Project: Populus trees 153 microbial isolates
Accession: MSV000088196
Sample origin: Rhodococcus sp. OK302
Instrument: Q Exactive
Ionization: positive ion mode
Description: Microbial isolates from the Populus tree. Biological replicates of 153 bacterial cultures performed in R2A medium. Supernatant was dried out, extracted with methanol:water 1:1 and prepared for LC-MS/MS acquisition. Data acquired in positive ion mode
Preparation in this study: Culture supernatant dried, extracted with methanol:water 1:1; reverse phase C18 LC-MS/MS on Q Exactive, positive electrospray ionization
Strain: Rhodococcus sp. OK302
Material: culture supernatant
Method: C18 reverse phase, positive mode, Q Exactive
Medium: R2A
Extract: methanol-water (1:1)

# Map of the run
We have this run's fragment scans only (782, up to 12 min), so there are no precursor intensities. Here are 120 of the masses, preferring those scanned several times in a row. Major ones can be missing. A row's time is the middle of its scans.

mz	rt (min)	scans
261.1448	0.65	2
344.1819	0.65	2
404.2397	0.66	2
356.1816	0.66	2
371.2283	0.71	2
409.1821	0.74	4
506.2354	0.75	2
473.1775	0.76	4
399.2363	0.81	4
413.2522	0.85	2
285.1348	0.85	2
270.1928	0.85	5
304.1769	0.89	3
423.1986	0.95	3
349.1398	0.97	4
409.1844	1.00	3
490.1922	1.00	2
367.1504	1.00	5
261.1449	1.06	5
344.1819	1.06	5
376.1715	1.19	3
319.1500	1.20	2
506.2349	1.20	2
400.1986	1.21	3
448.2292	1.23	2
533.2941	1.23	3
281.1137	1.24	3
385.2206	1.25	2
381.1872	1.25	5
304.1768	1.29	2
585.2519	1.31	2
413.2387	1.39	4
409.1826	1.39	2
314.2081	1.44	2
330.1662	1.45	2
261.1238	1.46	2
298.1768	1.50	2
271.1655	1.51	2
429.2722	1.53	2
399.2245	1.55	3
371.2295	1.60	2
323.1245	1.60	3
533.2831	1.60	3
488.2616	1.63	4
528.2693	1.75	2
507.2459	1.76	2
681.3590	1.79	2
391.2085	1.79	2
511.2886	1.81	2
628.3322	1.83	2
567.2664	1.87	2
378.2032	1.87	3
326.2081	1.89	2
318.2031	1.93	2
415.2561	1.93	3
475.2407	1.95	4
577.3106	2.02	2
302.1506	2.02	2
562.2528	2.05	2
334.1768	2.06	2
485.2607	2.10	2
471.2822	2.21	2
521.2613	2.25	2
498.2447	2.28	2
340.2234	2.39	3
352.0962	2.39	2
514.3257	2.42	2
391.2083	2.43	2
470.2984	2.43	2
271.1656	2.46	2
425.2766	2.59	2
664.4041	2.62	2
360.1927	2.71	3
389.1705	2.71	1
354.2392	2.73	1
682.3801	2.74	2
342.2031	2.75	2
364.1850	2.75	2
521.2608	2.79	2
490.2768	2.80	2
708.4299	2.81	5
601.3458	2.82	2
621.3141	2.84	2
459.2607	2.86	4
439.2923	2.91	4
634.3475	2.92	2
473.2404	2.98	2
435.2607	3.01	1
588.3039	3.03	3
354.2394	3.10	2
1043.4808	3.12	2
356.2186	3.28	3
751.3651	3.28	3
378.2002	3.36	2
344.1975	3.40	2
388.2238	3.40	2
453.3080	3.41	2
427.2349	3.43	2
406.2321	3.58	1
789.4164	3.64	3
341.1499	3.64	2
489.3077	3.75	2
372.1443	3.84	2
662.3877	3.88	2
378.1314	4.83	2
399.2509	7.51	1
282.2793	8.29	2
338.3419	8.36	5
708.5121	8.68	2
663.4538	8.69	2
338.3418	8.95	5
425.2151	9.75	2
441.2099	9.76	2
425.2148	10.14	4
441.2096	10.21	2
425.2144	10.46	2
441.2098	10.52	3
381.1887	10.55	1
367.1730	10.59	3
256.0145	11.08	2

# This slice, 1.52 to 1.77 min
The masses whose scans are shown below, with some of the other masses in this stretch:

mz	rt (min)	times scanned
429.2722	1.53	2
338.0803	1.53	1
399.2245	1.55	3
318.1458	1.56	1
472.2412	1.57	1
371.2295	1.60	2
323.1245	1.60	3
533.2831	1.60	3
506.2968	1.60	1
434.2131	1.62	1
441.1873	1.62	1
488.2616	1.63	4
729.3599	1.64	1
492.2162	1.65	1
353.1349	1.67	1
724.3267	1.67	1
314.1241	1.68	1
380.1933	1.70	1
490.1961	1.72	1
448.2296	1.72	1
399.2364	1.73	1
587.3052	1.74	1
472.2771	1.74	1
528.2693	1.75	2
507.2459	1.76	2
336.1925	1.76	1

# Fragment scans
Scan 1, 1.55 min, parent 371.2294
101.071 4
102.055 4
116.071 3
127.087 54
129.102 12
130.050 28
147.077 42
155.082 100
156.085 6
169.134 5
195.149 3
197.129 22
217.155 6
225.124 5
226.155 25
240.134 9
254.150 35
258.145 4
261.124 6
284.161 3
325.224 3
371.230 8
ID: Composition C17H31N4O5+; not identified further.

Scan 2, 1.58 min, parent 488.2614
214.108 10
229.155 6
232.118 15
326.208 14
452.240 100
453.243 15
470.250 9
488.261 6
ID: Precursor loses 2 H2O to 452.240, C6H10O5 to 326.208. Best ion formula, uncertain: C22H38N3O9+. This scan alone may not settle the call.

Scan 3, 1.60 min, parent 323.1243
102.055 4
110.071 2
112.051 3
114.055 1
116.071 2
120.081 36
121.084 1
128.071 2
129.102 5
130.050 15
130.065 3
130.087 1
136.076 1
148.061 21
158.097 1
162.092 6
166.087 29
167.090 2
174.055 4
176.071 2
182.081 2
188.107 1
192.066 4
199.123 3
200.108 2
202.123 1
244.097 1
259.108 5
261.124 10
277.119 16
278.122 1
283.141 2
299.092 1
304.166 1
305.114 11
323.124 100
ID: Best ion formula, uncertain: C15H19N2O6+.

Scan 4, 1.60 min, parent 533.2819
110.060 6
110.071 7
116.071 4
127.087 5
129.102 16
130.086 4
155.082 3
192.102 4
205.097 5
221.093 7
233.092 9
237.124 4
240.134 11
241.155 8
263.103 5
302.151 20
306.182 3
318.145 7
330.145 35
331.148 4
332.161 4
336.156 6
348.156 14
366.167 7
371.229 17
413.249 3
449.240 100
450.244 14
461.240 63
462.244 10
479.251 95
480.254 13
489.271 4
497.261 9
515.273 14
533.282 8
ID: Precursor loses H2O to 515.273, 3 H2O to 479.251, C6H10O5 to 371.229. Low-mass fragments fit 129.102 C6H13N2O+, 110.071 C5H8N3+, 110.060 C6H8NO+.

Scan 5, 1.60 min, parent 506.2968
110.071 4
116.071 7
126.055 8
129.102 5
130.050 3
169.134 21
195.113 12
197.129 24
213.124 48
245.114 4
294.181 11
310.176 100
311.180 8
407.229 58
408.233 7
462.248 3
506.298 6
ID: C25H40N5O6+; most likely C25H39N5O6 as [M+H]+. No structure assigned.
Possible structures for C25H39N5O6 [M+H]+ (probability): CC(C)C(N)C(=O)N1CCCC1C(=O)N1CCCC1C(=O)N1CCCC1C(=O)N1CCCC1C(=O)O (in silico) 20% | other 80%

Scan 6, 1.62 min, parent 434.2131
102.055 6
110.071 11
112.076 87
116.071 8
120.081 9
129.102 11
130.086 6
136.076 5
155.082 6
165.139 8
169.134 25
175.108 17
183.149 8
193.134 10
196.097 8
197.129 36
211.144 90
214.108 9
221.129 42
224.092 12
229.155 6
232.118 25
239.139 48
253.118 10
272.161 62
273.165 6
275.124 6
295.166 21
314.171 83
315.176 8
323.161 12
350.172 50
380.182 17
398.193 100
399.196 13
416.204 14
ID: Precursor loses H2O to 416.204, 2 H2O to 398.193, 3 H2O to 380.182, C6H10O5 to 272.161. Assigned product ions: 398.193 C18H28N3O7+, 350.172 C17H24N3O5+, 314.171 C14H24N3O5+, 272.161 C12H22N3O4+, 211.144 C11H19N2O2+, 112.076 C6H10NO+. Best ion formula, uncertain: C18H32N3O9+.

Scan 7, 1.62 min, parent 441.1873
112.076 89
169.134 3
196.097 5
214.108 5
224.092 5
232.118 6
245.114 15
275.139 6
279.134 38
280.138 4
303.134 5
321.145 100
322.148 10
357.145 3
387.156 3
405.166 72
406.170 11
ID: C20H29N2O9+; most likely C20H28N2O9 as [M+H]+. No structure assigned.

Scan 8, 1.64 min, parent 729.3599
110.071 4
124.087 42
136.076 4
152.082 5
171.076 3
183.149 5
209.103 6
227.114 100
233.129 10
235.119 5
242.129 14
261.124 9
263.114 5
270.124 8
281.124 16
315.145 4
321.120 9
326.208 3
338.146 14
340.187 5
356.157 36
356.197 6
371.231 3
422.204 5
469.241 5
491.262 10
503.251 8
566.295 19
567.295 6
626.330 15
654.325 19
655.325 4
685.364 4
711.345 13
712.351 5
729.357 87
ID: C34H49N8O10+; most likely C34H48N8O10 as [M+H]+. No structure assigned.

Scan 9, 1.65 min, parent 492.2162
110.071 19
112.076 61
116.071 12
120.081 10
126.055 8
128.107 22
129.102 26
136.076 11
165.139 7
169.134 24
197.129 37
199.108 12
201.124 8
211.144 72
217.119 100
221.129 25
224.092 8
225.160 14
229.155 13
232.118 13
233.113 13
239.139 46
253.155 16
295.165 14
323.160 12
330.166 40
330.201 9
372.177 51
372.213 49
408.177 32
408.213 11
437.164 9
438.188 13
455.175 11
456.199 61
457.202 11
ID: Low-mass fragments fit 169.134 C9H17N2O+, 129.102 C6H13N2O+, 128.107 C7H14NO+, 112.076 C6H10NO+, 110.071 C5H8N3+.

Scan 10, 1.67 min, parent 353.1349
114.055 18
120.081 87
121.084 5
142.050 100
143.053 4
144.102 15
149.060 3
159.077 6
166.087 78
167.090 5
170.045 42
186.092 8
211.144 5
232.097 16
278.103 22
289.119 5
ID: C16H21N2O7+; most likely C16H20N2O7 as [M+H]+. No structure assigned. Likely class: Carboxylic acids and derivatives.
Possible structures for C16H20N2O7 [M+H]+ (probability): O=C(O)CNC(CCC(=O)NC(Cc1ccccc1)C(=O)O)C(=O)O (in silico) 13% | O=C(O)CNC(=O)CCC(NC(Cc1ccccc1)C(=O)O)C(=O)O (in silico) 5% | other 82%

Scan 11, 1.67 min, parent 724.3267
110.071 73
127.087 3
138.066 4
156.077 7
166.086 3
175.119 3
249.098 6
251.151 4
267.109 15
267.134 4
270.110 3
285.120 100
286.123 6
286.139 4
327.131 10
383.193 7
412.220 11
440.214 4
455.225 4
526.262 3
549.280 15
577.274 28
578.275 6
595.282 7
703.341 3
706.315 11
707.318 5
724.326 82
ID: Precursor loses H2O to 706.315. Low-mass fragments fit 156.077 C6H10N3O2+, 110.071 C5H8N3+. Candidate ion formulas, none certain: C36H44F2N7O7+, score 0.46; C39H43FN7O6+, score 0.46.

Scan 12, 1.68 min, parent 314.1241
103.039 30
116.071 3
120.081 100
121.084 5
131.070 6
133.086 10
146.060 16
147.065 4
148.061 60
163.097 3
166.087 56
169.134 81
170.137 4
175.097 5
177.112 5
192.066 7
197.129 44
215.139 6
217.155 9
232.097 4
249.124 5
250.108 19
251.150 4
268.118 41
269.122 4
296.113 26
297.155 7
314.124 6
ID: Precursor loses H2O to 296.113, CH2O2 to 268.118, CH2O2 + H2O to 250.108. Best ion formula, uncertain: C14H20NO7+.

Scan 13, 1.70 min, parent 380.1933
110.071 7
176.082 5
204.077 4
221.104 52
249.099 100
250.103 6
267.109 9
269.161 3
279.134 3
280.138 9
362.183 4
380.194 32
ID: Fragments: 267.109 C11H15N4O4+, 249.099 C11H13N4O3+, 221.104 C10H13N4O2+, 110.071 C5H8N3+. Best ion formula, uncertain: C17H26N5O5+.

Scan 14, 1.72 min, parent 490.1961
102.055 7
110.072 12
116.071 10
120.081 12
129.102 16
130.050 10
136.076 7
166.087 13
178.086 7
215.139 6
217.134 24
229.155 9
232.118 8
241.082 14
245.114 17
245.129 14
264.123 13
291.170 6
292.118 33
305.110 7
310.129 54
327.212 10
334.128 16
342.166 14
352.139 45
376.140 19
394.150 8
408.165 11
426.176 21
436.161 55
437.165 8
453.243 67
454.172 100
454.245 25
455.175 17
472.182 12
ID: Low-mass fragments fit 166.087 C9H12NO2+, 130.050 C5H8NO3+, 129.102 C6H13N2O+, 116.071 C5H10NO2+, 110.072 C5H8N3+.

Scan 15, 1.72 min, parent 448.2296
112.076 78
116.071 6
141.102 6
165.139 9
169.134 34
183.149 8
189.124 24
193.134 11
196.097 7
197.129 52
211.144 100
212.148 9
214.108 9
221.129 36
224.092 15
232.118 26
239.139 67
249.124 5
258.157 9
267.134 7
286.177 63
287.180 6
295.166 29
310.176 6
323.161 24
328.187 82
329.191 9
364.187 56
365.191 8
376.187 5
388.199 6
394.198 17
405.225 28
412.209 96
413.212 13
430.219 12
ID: Precursor loses 2 H2O to 412.209, HNCO to 405.225, 3 H2O to 394.198, C6H10O5 to 286.177. Best ion formula, uncertain: C19H34N3O9+. This scan alone may not settle the call.

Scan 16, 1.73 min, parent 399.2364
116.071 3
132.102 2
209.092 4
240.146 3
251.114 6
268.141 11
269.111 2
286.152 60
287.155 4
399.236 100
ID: C17H31N6O5+; most likely C17H30N6O5 as [M+H]+. No structure assigned.

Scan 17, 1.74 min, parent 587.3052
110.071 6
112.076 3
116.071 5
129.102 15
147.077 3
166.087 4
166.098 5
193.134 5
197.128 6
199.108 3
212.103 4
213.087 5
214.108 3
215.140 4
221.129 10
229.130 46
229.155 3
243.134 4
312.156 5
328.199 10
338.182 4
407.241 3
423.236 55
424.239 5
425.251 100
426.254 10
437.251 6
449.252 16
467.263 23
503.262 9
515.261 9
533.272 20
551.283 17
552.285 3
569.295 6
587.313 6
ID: Precursor loses 2 H2O to 551.283, 3 H2O to 533.272, C6H10O5 to 425.251. [M+Na]+ of C28H44N4O8; a weak lead is Mizagliflozin, Cc1cc(OCCCNCC(C)(C)C(N)=O)ccc1Cc1c(OC2OC(CO)C(O)C(O)C2O)n[nH]c1C(C)C or something close to it.

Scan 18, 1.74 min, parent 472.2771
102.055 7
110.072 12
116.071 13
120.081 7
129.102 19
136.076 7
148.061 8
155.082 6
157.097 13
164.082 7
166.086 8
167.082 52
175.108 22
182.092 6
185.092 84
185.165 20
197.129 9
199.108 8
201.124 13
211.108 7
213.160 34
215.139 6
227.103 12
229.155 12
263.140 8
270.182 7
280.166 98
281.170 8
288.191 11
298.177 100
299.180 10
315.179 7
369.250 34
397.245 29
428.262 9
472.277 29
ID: C21H38N5O7+; most likely C21H37N5O7 as [M+H]+. No structure assigned.

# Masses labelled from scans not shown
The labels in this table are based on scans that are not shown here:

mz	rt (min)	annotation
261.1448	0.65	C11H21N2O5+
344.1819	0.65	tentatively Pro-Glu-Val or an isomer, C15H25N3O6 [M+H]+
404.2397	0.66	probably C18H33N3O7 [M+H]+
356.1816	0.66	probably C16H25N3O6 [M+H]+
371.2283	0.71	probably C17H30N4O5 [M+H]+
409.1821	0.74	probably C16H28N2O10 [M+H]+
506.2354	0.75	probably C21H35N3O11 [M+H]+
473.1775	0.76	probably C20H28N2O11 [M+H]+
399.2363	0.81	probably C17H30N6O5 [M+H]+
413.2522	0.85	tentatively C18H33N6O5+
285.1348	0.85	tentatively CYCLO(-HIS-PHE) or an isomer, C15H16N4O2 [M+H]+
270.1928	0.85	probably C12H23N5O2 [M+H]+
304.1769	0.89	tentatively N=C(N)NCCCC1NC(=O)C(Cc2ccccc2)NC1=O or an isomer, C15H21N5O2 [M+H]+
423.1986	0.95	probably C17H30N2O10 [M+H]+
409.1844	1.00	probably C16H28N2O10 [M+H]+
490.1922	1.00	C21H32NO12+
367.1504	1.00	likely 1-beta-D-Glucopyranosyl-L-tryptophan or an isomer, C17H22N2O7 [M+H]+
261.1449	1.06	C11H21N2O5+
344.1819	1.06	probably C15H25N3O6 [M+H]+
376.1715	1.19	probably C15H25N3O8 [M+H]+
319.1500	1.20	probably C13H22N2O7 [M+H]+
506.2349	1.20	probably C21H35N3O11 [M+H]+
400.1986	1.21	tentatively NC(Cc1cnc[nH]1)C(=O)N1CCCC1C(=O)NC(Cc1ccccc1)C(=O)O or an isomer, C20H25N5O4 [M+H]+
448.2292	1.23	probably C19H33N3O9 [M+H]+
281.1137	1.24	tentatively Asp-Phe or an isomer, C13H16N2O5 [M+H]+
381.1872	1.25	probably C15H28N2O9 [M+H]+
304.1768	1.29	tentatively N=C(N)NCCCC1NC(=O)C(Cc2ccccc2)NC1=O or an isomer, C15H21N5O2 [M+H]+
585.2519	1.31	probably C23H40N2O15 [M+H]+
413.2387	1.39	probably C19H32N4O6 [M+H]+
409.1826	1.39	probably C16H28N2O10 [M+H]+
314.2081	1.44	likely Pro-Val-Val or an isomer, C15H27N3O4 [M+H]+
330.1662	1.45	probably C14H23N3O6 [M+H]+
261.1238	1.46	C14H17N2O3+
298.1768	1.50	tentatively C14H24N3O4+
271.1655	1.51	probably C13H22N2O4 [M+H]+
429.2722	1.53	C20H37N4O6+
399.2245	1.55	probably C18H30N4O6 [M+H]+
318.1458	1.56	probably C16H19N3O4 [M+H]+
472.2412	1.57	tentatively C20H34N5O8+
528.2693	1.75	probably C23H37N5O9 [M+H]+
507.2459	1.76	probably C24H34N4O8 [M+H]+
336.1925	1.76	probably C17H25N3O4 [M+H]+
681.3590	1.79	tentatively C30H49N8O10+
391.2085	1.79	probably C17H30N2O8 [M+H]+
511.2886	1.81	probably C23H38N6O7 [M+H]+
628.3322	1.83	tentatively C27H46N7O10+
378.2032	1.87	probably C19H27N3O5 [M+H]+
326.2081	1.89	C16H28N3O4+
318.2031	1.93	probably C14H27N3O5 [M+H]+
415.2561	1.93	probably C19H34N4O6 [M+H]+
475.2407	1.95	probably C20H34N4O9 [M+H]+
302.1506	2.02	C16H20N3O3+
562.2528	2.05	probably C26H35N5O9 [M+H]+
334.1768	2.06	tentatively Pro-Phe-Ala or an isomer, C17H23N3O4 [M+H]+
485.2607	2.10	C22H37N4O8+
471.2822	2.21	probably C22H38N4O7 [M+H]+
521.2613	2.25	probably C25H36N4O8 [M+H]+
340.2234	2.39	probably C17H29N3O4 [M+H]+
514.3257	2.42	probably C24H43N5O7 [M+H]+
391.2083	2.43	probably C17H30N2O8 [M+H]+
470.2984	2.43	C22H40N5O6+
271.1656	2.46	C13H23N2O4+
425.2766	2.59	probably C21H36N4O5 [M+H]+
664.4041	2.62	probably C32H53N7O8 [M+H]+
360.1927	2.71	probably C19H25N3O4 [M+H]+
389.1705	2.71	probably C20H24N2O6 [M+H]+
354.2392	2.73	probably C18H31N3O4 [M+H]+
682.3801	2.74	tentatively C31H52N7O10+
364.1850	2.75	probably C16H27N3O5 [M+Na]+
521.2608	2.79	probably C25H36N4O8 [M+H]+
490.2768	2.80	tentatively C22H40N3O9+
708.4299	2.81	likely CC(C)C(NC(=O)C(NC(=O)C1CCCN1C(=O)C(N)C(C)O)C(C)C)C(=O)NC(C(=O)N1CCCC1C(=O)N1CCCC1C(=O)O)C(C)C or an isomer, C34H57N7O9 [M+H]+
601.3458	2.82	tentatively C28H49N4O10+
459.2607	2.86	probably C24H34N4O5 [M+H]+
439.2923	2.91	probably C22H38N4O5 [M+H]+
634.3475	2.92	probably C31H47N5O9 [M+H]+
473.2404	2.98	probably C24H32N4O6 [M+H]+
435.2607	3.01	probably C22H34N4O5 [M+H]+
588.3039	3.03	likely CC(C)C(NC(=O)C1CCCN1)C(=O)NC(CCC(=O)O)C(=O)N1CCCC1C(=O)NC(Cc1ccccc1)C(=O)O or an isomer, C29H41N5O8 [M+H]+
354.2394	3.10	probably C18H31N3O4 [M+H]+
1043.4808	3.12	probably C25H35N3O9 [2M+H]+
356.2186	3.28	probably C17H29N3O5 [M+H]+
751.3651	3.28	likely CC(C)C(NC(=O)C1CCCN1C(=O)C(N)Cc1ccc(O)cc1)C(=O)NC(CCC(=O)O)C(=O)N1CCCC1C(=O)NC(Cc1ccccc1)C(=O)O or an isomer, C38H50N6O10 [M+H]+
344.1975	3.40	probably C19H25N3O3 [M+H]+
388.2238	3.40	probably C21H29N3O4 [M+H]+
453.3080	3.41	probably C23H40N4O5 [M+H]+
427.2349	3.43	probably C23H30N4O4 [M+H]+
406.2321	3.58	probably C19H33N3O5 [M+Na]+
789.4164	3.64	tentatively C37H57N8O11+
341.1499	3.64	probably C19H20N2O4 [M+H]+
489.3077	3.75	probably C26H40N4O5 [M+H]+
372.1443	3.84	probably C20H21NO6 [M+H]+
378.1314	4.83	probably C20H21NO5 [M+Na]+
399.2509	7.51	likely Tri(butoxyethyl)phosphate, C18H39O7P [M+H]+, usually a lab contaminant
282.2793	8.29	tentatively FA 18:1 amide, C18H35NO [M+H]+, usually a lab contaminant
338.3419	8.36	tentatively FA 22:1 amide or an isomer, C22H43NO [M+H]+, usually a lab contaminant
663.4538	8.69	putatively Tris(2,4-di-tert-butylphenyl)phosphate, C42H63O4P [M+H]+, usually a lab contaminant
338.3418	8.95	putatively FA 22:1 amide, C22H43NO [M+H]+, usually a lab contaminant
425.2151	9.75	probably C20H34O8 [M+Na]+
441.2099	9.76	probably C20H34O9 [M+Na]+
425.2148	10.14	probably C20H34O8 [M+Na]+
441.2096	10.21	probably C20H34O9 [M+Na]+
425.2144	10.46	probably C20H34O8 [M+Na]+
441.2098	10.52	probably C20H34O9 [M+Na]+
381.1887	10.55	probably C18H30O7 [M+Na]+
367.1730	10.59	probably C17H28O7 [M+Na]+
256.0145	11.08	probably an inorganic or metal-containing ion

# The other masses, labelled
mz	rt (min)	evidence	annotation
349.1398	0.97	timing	probably [M+H-H2O]+ of the molecule that gives 367.1504 (likely 1-beta-D-Glucopyranosyl-L-tryptophan or an isomer)
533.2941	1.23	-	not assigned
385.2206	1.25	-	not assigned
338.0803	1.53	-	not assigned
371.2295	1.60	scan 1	C17H31N4O5+
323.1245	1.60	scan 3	tentatively C15H19N2O6+
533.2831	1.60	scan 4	not assigned
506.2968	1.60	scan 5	probably C25H39N5O6 [M+H]+
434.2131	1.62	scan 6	tentatively C18H32N3O9+
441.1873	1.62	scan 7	probably C20H28N2O9 [M+H]+
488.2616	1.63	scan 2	tentatively C22H38N3O9+
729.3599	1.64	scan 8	probably C34H48N8O10 [M+H]+
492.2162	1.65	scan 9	not assigned
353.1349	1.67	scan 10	probably C16H20N2O7 [M+H]+
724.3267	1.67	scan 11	not assigned
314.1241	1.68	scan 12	tentatively C14H20NO7+
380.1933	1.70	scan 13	tentatively C17H26N5O5+
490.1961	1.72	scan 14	not assigned
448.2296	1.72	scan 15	tentatively C19H34N3O9+
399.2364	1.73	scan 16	probably C17H30N6O5 [M+H]+
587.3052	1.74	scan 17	tentatively Mizagliflozin or an isomer, C28H44N4O8 [M+Na]+
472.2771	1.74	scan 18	probably C21H37N5O7 [M+H]+
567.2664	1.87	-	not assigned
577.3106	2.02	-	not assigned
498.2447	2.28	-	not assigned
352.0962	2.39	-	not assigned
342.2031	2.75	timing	probably [M+H]+ of the molecule that gives 364.1850 (C16H27N3O5)
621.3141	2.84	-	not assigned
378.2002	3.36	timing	probably [M+Na]+ of the molecule that gives 356.2186 (C17H29N3O5)
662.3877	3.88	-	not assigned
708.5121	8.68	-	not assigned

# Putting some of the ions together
- At 1.00 min, 2 masses probably come from one molecule, likely 1-beta-D-Glucopyranosyl-L-tryptophan or an isomer (C17H22N2O7): 367.1504 [M+H]+ and 349.1398 [M+H-H2O]+.
- At 2.75 min, 2 masses probably come from one molecule, C16H27N3O5: 364.1850 [M+Na]+ and 342.2031 [M+H]+.
- At 3.28 min, 2 masses probably come from one molecule, C17H29N3O5: 356.2186 [M+H]+ and 378.2002 [M+Na]+.